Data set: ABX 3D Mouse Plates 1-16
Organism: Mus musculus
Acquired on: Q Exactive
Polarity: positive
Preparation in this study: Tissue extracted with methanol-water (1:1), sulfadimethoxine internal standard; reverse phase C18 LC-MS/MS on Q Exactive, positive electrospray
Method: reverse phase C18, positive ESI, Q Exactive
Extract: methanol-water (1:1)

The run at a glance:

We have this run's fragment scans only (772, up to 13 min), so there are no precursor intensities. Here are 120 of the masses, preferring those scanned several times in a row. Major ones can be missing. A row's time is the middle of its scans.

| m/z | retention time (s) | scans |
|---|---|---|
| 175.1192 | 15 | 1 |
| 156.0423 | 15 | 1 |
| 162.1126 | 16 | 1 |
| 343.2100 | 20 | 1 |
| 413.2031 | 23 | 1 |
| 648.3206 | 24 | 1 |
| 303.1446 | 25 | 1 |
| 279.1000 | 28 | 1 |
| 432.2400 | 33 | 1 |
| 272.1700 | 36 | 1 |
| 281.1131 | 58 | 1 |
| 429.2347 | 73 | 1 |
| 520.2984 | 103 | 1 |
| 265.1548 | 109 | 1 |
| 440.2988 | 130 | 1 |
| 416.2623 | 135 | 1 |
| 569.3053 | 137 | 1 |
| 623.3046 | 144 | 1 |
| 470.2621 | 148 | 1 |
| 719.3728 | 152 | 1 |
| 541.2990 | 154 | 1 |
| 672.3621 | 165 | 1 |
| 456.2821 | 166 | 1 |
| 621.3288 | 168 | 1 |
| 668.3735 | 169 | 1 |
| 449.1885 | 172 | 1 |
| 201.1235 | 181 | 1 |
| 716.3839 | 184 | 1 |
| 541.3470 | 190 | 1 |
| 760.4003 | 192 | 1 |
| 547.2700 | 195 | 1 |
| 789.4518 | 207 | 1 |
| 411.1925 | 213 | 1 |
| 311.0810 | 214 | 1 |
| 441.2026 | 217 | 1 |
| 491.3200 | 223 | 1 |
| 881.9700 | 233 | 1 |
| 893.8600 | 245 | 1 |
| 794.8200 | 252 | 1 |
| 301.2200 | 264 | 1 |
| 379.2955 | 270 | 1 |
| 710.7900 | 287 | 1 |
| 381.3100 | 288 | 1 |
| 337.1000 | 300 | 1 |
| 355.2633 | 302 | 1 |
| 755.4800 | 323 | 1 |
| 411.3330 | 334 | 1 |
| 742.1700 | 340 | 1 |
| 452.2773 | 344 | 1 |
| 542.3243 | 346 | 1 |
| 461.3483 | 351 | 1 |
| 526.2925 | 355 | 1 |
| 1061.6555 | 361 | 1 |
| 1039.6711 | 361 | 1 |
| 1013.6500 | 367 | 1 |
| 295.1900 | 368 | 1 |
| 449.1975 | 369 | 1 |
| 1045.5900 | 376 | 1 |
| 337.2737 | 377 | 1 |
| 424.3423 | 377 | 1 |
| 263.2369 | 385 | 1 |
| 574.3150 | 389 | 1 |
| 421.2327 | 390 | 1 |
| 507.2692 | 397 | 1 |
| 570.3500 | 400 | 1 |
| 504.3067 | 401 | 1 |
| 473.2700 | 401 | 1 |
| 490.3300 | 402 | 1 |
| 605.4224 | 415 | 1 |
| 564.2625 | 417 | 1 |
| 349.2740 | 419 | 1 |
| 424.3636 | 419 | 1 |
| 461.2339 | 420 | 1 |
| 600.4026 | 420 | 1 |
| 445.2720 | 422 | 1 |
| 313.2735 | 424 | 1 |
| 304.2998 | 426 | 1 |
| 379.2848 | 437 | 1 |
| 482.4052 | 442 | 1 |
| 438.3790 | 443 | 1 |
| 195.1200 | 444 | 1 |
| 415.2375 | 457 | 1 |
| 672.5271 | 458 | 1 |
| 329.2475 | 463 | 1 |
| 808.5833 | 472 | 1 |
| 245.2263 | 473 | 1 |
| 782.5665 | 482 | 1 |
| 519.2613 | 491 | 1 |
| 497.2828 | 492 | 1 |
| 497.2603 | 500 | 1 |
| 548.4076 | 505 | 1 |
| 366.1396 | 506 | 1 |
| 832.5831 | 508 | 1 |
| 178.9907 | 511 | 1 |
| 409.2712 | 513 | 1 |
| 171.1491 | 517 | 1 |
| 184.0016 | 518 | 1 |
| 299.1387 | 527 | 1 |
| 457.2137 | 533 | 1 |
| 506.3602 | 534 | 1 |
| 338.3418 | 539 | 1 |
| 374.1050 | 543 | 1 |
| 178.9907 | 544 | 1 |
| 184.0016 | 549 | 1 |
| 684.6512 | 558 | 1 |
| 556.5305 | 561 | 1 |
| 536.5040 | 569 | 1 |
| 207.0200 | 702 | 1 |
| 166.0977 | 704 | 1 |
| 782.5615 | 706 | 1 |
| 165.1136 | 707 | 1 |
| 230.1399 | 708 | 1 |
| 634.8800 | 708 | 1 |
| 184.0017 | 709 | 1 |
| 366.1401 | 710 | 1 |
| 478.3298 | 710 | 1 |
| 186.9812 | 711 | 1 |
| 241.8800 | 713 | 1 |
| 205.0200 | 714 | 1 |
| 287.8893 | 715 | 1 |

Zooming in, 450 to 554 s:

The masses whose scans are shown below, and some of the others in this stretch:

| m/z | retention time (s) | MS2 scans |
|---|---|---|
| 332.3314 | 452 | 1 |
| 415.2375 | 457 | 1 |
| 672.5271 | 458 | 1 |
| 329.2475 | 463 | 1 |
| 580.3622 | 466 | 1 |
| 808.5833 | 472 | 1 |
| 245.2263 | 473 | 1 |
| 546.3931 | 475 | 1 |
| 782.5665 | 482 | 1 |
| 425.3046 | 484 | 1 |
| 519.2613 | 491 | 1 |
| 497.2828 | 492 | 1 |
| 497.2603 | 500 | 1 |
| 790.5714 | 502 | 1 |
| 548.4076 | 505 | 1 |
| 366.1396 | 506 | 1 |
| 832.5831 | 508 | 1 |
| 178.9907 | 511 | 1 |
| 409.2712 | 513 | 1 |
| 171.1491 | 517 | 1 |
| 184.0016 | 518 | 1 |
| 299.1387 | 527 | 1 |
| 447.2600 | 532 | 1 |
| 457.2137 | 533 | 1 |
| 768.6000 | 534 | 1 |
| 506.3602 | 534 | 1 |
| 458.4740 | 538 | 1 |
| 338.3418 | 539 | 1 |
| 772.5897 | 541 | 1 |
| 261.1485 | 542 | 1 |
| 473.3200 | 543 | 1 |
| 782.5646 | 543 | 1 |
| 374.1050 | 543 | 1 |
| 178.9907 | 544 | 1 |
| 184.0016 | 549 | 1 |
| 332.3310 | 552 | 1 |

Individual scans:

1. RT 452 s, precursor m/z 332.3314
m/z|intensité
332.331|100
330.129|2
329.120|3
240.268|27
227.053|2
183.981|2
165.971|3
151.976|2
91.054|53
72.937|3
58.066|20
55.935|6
Ranked ion formulas (unconfirmed): C23H42N+, score 0.78. Assuming C23H42N+: assigned ions: 240.268 C16H34N+, 91.054 C7H7+, 58.066 C3H8N+.

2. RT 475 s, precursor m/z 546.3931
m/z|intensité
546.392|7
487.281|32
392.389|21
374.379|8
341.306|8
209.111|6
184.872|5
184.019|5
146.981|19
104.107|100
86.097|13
By mass alone: 104.107 C5H14NO+, 86.097 C5H12N+. Commonly read as 104.107 (choline), though other structures fit.

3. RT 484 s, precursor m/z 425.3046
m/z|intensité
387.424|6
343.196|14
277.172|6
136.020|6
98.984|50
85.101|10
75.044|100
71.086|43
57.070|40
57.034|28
Probably LPA O-18:0, C21H45O6P, as [M+H]+. Confidence 0.78.
Peak formulas, by exact mass:
- 57.034 = C3H5O+
- 57.070 = C4H9+
- 71.086 = C5H11+
- 75.044 = C3H7O2+
- 85.101 = C6H13+
- 98.984 = H4O4P+

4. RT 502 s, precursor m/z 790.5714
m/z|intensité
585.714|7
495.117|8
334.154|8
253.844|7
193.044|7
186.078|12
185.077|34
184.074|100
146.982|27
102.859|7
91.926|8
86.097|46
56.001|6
Tentative composition C44H82NNaO7P+. Confidence 0.56. Likely class: Glycerophospholipids.
Peak formulas, by exact mass:
- 86.097 = C5H12N+
- 146.982 = C2H5NaO4P+
- 334.154 = C16H26NNaO3P+

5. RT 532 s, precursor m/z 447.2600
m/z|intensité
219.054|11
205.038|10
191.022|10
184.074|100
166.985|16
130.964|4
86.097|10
By mass alone: 86.097 C5H12N+. Ranked ion formulas (unconfirmed): C23H35N4O5+, score 0.11.

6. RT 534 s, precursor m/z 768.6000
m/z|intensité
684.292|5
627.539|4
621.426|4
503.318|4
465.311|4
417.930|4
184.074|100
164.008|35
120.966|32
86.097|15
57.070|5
By mass alone: 86.097 C5H12N+, 57.070 C4H9+.

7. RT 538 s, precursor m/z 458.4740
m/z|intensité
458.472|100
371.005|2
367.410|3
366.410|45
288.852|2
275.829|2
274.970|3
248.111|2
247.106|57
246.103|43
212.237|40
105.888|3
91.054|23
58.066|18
By mass alone: 91.054 C7H7+, 58.066 C3H8N+. Commonly read as 91.054 (benzyl or tropylium), though other structures fit.

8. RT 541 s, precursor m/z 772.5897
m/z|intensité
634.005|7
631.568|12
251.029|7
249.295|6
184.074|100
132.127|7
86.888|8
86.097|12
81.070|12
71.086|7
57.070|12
By mass alone: 86.097 C5H12N+, 81.070 C6H9+, 71.086 C5H11+, 57.070 C4H9+.

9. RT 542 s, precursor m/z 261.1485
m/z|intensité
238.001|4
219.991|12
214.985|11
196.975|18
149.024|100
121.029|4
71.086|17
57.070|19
Tentatively MEHP, CCCCC(CC)COC(=O)c1ccccc1C(=O)O (C16H22O4, [M+H-H2O]+). Confidence 0.64. Likely class: Benzene and substituted derivatives.
Peak formulas, by exact mass:
- 57.070 = C4H9+
- 71.086 = C5H11+
- 121.029 = C7H5O2+
- 149.024 = C8H5O3+
Chance of each structure for C16H22O4 [M+H-H2O]+:
- MEHP, CCCCC(CC)COC(=O)c1ccccc1C(=O)O, p=64%
- Octyl hydrogen phthalate, CCCCCCCCOC(=O)c1ccccc1C(=O)O, p=9%
- not listed, p=27%

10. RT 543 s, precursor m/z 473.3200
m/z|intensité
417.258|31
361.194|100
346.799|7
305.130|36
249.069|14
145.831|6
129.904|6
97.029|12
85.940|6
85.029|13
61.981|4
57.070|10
Likely formula C29H45O3P ([M+H]+, ion C29H46O3P+). Confidence 0.89. Likely class: Benzene and substituted derivatives.
Peak formulas, by exact mass:
- 57.070 = C4H9+
- 249.069 = C13H14O3P+
- 305.130 = C17H22O3P+
- 361.194 = C21H30O3P+
Chance of each structure for C29H45O3P [M+H]+:
- CC(C)(C)c1ccc(OP(C)(=O)Oc2ccc(C(C)(C)C)cc2C(C)(C)C)c(C(C)(C)C)c1, p=25%
- bis(2,4-ditert-butylphenyl) methyl phosphite, COP(Oc1ccc(C(C)(C)C)cc1C(C)(C)C)Oc1ccc(C(C)(C)C)cc1C(C)(C)C, p=14%
- Cc1cc(C(C)(C)C)c(OP(O)Oc2ccc(C(C)(C)C)cc2C(C)(C)C)c(C(C)(C)C)c1, p=11%
- not listed, p=50%

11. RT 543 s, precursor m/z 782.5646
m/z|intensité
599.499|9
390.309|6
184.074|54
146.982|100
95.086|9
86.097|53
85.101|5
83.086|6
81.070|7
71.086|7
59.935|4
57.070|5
Likely formula C42H82NO8P ([M+Na]+, ion C42H82NNaO8P+). Confidence 0.73. Likely class: Glycerophospholipids.
Peak formulas, by exact mass:
- 57.070 = C4H9+
- 71.086 = C5H11+
- 81.070 = C6H9+
- 83.086 = C6H11+
- 85.101 = C6H13+
- 86.097 = C5H12N+
- 95.086 = C7H11+
- 146.982 = C2H5NaO4P+

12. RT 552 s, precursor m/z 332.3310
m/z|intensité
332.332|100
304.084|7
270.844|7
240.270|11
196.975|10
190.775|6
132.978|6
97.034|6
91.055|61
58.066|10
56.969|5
By mass alone: 91.055 C7H7+, 58.066 C3H8N+. Commonly read as 91.055 (benzyl or tropylium), though other structures fit. Ranked ion formulas (unconfirmed): C23H42N+, score 0.42.

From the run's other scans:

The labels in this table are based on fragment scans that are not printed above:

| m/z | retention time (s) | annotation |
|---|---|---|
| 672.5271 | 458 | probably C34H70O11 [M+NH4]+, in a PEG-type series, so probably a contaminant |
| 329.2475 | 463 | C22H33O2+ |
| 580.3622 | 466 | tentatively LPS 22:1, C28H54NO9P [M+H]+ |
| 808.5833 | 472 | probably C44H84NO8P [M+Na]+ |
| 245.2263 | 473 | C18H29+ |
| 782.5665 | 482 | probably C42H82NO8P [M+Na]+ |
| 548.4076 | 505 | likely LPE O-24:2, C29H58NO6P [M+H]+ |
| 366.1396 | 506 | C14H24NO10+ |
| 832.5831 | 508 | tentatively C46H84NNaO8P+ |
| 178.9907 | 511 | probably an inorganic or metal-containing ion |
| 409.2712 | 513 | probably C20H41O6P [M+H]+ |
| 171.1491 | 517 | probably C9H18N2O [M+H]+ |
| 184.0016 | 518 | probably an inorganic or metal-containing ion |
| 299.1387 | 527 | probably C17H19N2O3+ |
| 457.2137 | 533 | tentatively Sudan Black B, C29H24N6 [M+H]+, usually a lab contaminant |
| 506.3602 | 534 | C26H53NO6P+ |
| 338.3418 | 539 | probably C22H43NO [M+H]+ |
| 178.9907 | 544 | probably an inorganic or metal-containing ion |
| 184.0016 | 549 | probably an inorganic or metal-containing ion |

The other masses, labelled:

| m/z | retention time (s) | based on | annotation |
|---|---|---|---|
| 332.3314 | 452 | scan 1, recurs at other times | unlabelled (perhaps background, or a peak's tail) |
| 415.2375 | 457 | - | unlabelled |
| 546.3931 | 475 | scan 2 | unlabelled |
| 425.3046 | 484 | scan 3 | likely LPA O-18:0, C21H45O6P [M+H]+ |
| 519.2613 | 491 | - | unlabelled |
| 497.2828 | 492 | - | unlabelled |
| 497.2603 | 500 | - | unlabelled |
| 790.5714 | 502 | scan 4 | tentatively C44H82NNaO7P+ |
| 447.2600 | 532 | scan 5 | unlabelled |
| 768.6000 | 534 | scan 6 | unlabelled |
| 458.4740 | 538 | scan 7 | unlabelled |
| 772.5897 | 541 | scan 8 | unlabelled |
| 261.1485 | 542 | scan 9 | tentatively MEHP, C16H22O4 [M+H-H2O]+, usually a lab contaminant |
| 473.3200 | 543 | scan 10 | probably C29H45O3P [M+H]+ |
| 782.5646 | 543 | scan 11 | probably C42H82NO8P [M+Na]+ |
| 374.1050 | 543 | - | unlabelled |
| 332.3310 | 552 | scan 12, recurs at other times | unlabelled (perhaps background, or a peak's tail) |